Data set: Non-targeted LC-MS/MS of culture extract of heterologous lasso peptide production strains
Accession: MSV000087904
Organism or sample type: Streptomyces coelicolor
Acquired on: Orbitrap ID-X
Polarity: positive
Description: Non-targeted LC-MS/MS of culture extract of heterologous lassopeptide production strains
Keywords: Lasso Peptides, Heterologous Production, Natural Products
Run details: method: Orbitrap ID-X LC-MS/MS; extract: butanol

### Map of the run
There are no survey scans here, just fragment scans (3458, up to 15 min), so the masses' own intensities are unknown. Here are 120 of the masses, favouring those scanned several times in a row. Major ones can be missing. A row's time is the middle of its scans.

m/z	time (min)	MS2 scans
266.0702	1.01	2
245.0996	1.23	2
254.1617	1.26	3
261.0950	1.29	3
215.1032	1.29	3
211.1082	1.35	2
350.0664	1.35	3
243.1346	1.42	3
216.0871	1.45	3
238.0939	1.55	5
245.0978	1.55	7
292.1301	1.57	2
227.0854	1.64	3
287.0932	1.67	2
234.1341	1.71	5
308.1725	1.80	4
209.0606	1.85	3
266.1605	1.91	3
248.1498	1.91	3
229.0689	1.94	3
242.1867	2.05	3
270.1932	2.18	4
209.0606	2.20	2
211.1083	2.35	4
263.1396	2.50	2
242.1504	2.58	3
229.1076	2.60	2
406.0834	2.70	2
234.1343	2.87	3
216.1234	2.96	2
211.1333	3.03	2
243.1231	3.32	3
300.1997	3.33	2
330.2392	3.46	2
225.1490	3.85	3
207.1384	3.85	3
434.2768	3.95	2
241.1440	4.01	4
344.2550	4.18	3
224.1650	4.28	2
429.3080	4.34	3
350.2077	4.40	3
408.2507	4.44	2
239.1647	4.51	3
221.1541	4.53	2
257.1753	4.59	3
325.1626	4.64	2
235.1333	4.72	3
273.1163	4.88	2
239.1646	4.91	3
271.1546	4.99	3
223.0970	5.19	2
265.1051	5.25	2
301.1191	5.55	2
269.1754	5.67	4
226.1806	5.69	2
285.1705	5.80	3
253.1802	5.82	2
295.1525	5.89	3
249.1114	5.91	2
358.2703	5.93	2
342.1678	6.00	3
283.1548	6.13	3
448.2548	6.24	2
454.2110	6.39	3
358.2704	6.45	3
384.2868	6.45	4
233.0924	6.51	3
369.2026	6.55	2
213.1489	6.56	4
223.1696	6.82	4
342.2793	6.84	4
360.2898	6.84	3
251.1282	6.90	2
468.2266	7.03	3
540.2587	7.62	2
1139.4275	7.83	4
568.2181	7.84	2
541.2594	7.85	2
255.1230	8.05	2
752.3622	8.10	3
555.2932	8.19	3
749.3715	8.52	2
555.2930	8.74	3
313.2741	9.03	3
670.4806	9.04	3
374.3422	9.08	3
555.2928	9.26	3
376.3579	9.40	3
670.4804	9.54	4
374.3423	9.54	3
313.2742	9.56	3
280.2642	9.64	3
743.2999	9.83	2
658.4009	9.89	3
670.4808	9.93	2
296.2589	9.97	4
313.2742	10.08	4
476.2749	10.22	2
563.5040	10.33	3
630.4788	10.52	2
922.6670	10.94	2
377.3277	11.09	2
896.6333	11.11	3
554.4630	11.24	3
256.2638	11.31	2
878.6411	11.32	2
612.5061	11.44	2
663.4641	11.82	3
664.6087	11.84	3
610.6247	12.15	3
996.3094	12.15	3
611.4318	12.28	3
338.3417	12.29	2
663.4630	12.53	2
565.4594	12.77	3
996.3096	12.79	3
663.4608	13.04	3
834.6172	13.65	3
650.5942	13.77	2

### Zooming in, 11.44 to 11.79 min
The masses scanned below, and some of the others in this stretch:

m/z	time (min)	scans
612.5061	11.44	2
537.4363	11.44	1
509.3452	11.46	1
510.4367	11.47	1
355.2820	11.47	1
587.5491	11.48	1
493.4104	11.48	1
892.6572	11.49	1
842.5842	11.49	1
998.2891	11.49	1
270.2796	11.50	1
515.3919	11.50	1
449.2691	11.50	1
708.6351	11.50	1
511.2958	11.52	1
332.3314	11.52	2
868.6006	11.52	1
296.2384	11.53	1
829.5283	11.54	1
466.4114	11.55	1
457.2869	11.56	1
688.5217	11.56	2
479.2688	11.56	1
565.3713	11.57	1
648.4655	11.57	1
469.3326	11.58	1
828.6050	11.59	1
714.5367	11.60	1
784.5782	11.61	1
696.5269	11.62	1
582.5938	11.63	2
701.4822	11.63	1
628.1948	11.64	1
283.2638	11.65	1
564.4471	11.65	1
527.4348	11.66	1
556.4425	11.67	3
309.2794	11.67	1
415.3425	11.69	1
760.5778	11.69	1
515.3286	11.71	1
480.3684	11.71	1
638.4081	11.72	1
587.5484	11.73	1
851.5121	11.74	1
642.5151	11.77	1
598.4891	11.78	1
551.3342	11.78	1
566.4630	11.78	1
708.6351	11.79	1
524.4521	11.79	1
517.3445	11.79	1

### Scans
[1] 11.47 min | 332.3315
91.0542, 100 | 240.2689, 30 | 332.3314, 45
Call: [M]+ of C23H42N: Benzyl-dimethyl-tetradecylammonium, CCCCCCCCCCCCCC[N+](C)(C)Cc1ccccc1, or an isomer much like it. Likely class: Benzene and substituted derivatives.
Peaks:
91.0542: C7H7+
240.2689: C16H34N+ (loss of C7H8)
332.3314: C23H42N+ (precursor)

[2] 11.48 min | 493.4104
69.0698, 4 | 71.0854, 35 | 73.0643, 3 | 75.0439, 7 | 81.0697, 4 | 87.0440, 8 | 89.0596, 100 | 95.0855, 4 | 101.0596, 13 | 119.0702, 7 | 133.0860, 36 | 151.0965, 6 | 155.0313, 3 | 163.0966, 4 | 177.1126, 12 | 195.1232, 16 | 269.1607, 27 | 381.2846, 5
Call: Ion C27H57O7+, likely [M+H]+ of C27H56O7; structure open. Likely class: Glycerolipids.
Chance of each structure for C27H56O7 [M+H]+:
CCCCCCCCCCCCCCCCOCC(O)COCCOCCOCCOCCO (in silico) 0.09
CCCCC(CC)COCC(COCCOCCOCCOCCO)OCC(CC)CCCC (in silico) 0.04
none of these 0.87
Peaks:
71.0854: C5H11+
75.0439: C3H7O2+
81.0697: C6H9+
87.0440: C4H7O2+
95.0855: C7H11+
101.0596: C5H9O2+
119.0702: C5H11O3+
151.0965: C6H15O4+
195.1232: C8H19O5+
381.2846: C19H41O7+ (loss of C8H16)

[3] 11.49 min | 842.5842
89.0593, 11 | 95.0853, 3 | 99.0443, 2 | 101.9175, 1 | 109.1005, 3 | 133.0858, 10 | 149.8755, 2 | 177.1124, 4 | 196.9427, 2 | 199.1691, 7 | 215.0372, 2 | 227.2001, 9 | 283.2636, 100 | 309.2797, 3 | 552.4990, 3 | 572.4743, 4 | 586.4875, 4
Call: Fragments with one fitting formula: 133.0858 C6H13O3+, 89.0593 C4H9O2+.

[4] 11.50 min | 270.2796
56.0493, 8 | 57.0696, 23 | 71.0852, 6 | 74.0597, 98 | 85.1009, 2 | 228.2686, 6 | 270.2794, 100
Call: Ion formula C17H36NO+; adduct and structure open. Likely class: Carboxylic acids and derivatives. Possibly formed in the source.
Peaks:
56.0493: C3H6N+
57.0696: C4H9+
71.0852: C5H11+ (loss of C12H25NO)
74.0597: C3H8NO+ (loss of C14H28)
228.2686: C15H34N+ (loss of C2H2O)
270.2794: C17H36NO+ (precursor)

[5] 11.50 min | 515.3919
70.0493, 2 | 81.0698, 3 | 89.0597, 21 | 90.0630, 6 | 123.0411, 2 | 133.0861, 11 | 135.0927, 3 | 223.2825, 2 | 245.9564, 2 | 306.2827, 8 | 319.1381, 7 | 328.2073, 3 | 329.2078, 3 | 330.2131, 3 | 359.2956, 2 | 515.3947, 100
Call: Appears at about the same time as scan 2, and the two masses fit one molecule, C27H56O7, as [M+H]+ there and [M+Na]+ here. The ion is then C27H56NaO7+.
Peaks:
81.0698: C6H9+
359.2956: C24H39O2+
515.3947: C27H56NaO7+ (precursor)

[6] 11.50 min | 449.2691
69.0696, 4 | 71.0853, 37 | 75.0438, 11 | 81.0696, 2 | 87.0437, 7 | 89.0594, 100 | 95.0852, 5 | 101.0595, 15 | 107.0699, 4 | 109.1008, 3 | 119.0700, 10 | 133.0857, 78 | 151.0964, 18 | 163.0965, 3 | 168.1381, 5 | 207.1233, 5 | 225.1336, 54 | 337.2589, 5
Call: Formula candidates: C21H41N2O6S+, score 0.16. Fragments with one fitting formula: 133.0857 C6H13O3+, 119.0700 C5H11O3+, 101.0595 C5H9O2+, 89.0594 C4H9O2+, 87.0437 C4H7O2+, 75.0438 C3H7O2+, 71.0853 C5H11+.

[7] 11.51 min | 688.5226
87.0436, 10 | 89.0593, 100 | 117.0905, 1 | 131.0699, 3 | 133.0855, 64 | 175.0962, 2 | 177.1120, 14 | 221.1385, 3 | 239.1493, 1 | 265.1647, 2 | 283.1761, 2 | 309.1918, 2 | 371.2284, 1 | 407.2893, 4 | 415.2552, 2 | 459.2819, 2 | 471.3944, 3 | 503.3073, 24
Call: Ion C34H74NO12+, likely [M+NH4]+ of C34H70O12; structure open. Likely class: Organooxygen compounds.
Chance of each structure for C34H70O12 [M+NH4]+:
CCCCCCCCCCCCOCCOCCOCCOCCOCCOCCOCCOCCOCCOCCOCCO 0.36
CCCCCCCCCCC(C)OCCOCCOCCOCCOCCOCCOCCOCCOCCOCCOCCO (in silico) 0.04
none of these 0.60
Peaks:
87.0436: C4H7O2+
89.0593: C4H9O2+
133.0855: C6H13O3+
177.1120: C8H17O4+
503.3073: C22H47O12+ (loss of C12H27N)

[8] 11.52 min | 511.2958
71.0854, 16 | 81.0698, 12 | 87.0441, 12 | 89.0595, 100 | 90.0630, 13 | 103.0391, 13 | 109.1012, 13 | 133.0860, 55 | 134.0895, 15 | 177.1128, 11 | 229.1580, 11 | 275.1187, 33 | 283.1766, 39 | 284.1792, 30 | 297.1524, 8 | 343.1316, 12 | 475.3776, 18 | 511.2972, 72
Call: Formula candidates: C25H43N4O5S+, score 0.10. Fragments with one fitting formula: 133.0860 C6H13O3+, 109.1012 C8H13+, 103.0391 C4H7O3+, 89.0595 C4H9O2+, 87.0441 C4H7O2+, 81.0698 C6H9+, 71.0854 C5H11+.

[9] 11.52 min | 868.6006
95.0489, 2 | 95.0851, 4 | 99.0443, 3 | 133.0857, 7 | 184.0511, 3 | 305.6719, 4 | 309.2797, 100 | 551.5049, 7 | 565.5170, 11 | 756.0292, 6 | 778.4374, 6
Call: Ion C44H86NO15+, likely [M+NH4]+ of C44H82O15; structure open.
Chance of each structure for C44H82O15 [M+NH4]+:
CCCCCCCCC=CCCCCCCCC(=O)OCCOCCOCCOCCOCCOCCOCCOCCOCCOCCOC(=O)CCCCC(=O)O (in silico) 0.17
none of these 0.83
Peaks:
133.0857: C6H13O3+
309.2797: C20H37O2+
551.5049: C35H67O4+
565.5170: C36H69O4+

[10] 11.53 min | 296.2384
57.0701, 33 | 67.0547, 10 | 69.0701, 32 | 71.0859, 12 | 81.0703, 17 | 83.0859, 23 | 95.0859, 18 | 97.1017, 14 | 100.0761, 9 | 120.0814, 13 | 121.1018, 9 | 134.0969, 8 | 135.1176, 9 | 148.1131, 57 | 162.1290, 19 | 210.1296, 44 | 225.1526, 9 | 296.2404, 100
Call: Fragments with one fitting formula: 134.0969 C9H12N+, 120.0814 C8H10N+, 97.1017 C7H13+, 95.0859 C7H11+, 83.0859 C6H11+, 81.0703 C6H9+, 71.0859 C5H11+, 69.0701 C5H9+, 67.0547 C5H7+, 57.0701 C4H9+.

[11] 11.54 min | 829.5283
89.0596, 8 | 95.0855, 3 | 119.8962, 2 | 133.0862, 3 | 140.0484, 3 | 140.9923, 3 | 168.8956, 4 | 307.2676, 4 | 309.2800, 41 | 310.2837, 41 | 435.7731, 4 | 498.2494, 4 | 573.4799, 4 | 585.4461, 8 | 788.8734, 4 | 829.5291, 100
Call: Fragments with one fitting formula: 133.0862 C6H13O3+, 95.0855 C7H11+, 89.0596 C4H9O2+.

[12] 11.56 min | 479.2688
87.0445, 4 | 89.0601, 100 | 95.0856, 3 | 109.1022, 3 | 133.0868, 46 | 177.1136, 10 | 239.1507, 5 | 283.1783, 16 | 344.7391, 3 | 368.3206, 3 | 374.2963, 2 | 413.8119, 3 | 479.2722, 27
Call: Best ion formula, uncertain: C28H41NaO3P+. This ion alone may not settle the call.

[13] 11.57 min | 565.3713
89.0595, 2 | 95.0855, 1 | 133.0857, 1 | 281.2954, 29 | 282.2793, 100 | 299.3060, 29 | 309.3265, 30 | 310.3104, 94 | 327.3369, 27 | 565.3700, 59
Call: Formula candidates: C27H53N2O10+, score 0.32.

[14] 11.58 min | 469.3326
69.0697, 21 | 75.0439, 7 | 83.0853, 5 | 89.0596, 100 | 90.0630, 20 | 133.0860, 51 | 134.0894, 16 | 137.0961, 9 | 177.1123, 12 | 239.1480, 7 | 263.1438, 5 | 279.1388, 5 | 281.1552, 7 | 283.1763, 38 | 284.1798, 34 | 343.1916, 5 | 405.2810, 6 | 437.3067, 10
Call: Fragments with one fitting formula: 137.0961 C9H13O+, 133.0860 C6H13O3+, 89.0596 C4H9O2+, 75.0439 C3H7O2+, 69.0697 C5H9+.

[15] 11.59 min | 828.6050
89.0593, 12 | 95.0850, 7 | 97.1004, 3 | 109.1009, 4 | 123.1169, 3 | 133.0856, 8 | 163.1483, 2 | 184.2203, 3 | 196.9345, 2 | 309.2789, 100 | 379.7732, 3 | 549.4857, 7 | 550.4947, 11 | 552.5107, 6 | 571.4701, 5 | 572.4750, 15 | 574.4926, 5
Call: Best ion formula, uncertain: C42H86NO14+.
Chance of each structure for C42H82O14 [M+NH4]+:
CCCCCCCCC=CCCCCCCCC(=O)C(O)COCCOCCOCCOCCOCCOCCOCCOCCOCCOCCOCCO 0.12
CCCCCCCCC=CCCCCCCCC(=O)OCCOCCOCCOCCOCCOCCOCCOCCOCCOCCOCCOCCO 0.03
none of these 0.85
Peaks:
89.0593: C4H9O2+
95.0850: C7H11+
109.1009: C8H13+
133.0856: C6H13O3+
309.2789: C20H37O2+

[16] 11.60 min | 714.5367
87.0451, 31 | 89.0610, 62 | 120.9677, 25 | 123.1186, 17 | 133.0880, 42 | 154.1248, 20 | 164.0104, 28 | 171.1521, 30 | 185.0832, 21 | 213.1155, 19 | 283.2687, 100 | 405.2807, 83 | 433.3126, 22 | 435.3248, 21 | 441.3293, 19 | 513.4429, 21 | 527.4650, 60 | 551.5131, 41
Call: Best ion formula, uncertain: C36H76NO12+. This ion alone may not settle the call.

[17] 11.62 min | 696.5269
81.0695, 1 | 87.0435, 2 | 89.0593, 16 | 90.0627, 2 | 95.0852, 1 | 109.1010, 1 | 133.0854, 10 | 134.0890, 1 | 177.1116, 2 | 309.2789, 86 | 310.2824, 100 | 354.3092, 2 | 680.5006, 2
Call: Ion formula C36H74NO11+; adduct and structure open. Likely class: Fatty Acyls.
Peaks:
89.0593: C4H9O2+
133.0854: C6H13O3+
309.2789: C20H37O2+

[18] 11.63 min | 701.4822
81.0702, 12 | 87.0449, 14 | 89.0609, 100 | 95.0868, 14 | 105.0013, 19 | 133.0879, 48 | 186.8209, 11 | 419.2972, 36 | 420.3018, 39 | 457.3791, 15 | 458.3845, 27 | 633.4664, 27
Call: Ion formula C36H70NaO11+; adduct and structure open. This ion alone may not settle the call.

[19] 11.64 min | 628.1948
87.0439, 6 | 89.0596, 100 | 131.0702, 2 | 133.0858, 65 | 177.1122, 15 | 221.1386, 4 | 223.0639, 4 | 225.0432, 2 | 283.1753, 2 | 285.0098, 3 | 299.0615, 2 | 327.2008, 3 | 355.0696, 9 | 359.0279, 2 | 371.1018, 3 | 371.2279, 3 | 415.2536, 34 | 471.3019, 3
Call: Reads as siloxane background ion. A better scan would help confirm this.

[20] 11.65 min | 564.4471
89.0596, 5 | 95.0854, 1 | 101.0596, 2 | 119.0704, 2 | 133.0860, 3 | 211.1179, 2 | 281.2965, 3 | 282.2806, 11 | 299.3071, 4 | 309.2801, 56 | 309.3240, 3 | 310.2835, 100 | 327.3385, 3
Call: Ion formula C30H62NO8+; adduct and structure open. A better scan would help confirm this.

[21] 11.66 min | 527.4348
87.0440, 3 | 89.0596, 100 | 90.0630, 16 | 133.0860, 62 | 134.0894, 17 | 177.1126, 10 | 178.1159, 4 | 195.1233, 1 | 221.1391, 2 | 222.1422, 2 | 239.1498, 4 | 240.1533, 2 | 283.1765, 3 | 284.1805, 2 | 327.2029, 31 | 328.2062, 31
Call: Ion C27H60NO8+, likely [M+NH4]+ of C27H56O8; structure open. Likely class: Organooxygen compounds. The selected precursor is its M+1 isotope peak.

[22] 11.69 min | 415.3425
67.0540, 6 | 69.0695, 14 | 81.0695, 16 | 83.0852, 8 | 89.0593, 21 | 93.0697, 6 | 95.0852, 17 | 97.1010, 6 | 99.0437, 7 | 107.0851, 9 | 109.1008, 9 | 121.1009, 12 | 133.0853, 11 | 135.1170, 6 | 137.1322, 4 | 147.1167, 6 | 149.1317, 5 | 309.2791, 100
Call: [M+H]+ of C24H46O5; a weak lead is 2-[2-(2-hydroxyethoxy)ethoxy]ethyl (Z)-octadec-9-enoate, CCCCCCCCC=CCCCCCCCC(=O)OCCOCCOCCO or something close to it. Likely class: Fatty Acyls.
Peaks:
67.0540: C5H7+
69.0695: C5H9+
81.0695: C6H9+
83.0852: C6H11+
93.0697: C7H9+
95.0852: C7H11+
97.1010: C7H13+
99.0437: C5H7O2+
107.0851: C8H11+
109.1008: C8H13+
121.1009: C9H13+
135.1170: C10H15+
137.1322: C10H17+
147.1167: C11H15+
149.1317: C11H17+
309.2791: C20H37O2+ (loss of C4H10O3)

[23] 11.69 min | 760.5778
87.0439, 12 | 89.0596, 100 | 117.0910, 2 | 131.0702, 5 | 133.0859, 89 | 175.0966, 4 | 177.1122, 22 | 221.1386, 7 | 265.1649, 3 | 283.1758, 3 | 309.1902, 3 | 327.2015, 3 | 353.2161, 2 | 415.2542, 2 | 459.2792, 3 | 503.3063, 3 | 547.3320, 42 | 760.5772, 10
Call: Ion C38H82NO13+, likely [M+NH4]+ of C38H78O13; structure open. Likely class: Organooxygen compounds.
Chance of each structure for C38H78O13 [M+NH4]+:
CCCCCCCCCCCCCCOCCOCCOCCOCCOCCOCCOCCOCCOCCOCCOCCOCCO 0.36
CCCCCCCCCCCCC(C)OCCOCCOCCOCCOCCOCCOCCOCCOCCOCCOCCOCCO (in silico) 0.03
none of these 0.61
Peaks:
87.0439: C4H7O2+
89.0596: C4H9O2+
131.0702: C6H11O3+
133.0859: C6H13O3+
175.0966: C8H15O4+
177.1122: C8H17O4+
221.1386: C10H21O5+
547.3320: C24H51O13+
760.5772: C38H82NO13+ (precursor)

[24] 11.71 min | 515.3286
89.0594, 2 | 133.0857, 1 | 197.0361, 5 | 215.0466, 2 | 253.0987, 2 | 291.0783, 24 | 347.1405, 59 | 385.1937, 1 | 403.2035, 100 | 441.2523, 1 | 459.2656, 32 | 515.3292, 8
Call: Ion C31H48O4P+, likely [M+H]+ of C31H47O4P; structure open.
Peaks:
197.0361: C9H10O3P+
291.0783: C15H16O4P+
347.1405: C19H24O4P+ (loss of C12H24)
403.2035: C23H32O4P+ (loss of C8H16)
459.2656: C27H40O4P+ (loss of C4H8)
515.3292: C31H48O4P+ (precursor)

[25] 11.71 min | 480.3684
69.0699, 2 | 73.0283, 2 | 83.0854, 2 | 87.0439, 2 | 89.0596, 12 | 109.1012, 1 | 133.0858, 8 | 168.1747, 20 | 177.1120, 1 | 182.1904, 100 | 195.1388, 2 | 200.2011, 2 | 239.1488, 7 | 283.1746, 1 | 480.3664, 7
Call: Formula candidates: C28H50NO5+, score 0.86. If C28H50NO5+: assigned ions: 182.1904 C12H24N+, 168.1747 C11H22N+.

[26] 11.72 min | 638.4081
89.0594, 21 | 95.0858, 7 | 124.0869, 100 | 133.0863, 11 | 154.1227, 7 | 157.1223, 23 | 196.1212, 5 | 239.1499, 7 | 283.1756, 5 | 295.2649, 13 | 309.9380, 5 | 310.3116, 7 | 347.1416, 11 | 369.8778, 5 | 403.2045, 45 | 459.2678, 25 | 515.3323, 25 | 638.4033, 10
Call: Fragments with one fitting formula: 157.1223 C9H17O2+, 154.1227 C9H16NO+, 133.0863 C6H13O3+, 124.0869 C6H10N3+, 95.0858 C7H11+, 89.0594 C4H9O2+.

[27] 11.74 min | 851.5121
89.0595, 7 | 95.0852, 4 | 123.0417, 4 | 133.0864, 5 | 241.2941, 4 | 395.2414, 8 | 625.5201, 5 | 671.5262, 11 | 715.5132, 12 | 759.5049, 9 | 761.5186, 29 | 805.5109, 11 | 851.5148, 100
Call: Best ion formula, uncertain: C44H76NaO14+.
Peaks:
89.0595: C4H9O2+
95.0852: C7H11+
123.0417: C5H8NaO2+
133.0864: C6H13O3+
625.5201: C41H69O4+
671.5262: C42H71O6+ (loss of C2H5NaO8)
759.5049: C44H71O10+
851.5148: C44H76NaO14+ (precursor)

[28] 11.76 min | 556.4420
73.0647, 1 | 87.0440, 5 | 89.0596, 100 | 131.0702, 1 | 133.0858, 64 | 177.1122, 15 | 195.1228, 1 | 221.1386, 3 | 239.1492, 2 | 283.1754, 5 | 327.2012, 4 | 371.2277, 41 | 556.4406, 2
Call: Likely Octaethylene glycol monododecyl ether, CCCCCCCCCCCCOCCOCCOCCOCCOCCOCCOCCOCCO or a close isomer (C28H58O9, [M+NH4]+). Likely class: Organooxygen compounds.
Peaks:
87.0440: C4H7O2+
89.0596: C4H9O2+
133.0858: C6H13O3+
177.1122: C8H17O4+
283.1754: C12H27O7+
327.2012: C14H31O8+
371.2277: C16H35O9+ (loss of C12H27N)
556.4406: C28H62NO9+ (precursor)

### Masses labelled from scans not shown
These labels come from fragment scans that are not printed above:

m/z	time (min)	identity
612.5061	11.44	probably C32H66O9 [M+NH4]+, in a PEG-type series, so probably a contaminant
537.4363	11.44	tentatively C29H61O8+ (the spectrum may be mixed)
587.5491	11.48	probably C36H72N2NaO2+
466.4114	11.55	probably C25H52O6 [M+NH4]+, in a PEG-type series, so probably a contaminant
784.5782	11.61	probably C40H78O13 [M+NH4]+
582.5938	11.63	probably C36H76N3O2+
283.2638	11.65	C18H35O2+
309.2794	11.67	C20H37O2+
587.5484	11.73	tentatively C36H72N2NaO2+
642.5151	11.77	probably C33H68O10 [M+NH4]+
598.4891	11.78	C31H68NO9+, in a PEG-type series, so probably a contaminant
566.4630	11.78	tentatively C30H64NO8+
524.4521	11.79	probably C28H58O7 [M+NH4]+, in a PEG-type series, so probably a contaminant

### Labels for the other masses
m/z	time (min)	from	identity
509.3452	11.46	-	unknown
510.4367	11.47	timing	probably [M+NH4]+ of the molecule that gives 493.4104 (C27H56O7)
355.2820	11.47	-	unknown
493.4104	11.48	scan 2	probably C27H56O7 [M+H]+
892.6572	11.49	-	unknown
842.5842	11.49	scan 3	unknown
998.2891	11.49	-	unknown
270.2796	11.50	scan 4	C17H36NO+
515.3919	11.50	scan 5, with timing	probably [M+Na]+ of the molecule that gives 493.4104 (C27H56O7)
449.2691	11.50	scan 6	unknown
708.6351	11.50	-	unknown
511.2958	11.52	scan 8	unknown
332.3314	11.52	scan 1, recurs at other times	Benzyl-dimethyl-tetradecylammonium or an isomer, C23H42N [M]+, usually a lab contaminant (perhaps background, or a peak's tail)
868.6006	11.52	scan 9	probably C44H82O15 [M+NH4]+
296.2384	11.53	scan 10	unknown
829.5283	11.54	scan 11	unknown
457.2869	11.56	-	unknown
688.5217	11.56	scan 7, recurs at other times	probably C34H70O12 [M+NH4]+ (perhaps background, or a peak's tail)
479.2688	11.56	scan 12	tentatively C28H41NaO3P+
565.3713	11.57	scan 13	unknown
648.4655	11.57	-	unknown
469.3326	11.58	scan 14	unknown
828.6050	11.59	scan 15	tentatively C42H86NO14+
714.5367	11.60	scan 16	tentatively C36H76NO12+
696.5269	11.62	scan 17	C36H74NO11+
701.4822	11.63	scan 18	probably C36H70NaO11+
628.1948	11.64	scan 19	probably a siloxane background ion
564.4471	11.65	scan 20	probably C30H62NO8+
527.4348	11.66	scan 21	perhaps an isotope peak of C27H60NO8+
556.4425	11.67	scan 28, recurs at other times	likely Octaethylene glycol monododecyl ether or an isomer, C28H58O9 [M+NH4]+, usually a lab contaminant (perhaps background, or a peak's tail)
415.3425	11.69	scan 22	tentatively 2-[2-(2-hydroxyethoxy)ethoxy]ethyl (Z)-octadec-9-enoate or an isomer, C24H46O5 [M+H]+, usually a lab contaminant
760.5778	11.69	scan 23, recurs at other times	probably C38H78O13 [M+NH4]+ (perhaps background, or a peak's tail)
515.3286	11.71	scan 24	probably C31H47O4P [M+H]+
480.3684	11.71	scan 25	unknown
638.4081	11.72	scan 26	unknown
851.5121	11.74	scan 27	tentatively C44H76NaO14+
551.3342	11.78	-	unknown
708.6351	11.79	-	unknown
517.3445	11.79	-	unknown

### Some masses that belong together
- At 11.48 min, 3 masses probably come from one molecule, C27H56O7: 493.4104 [M+H]+, 515.3919 [M+Na]+ and 510.4367 [M+NH4]+.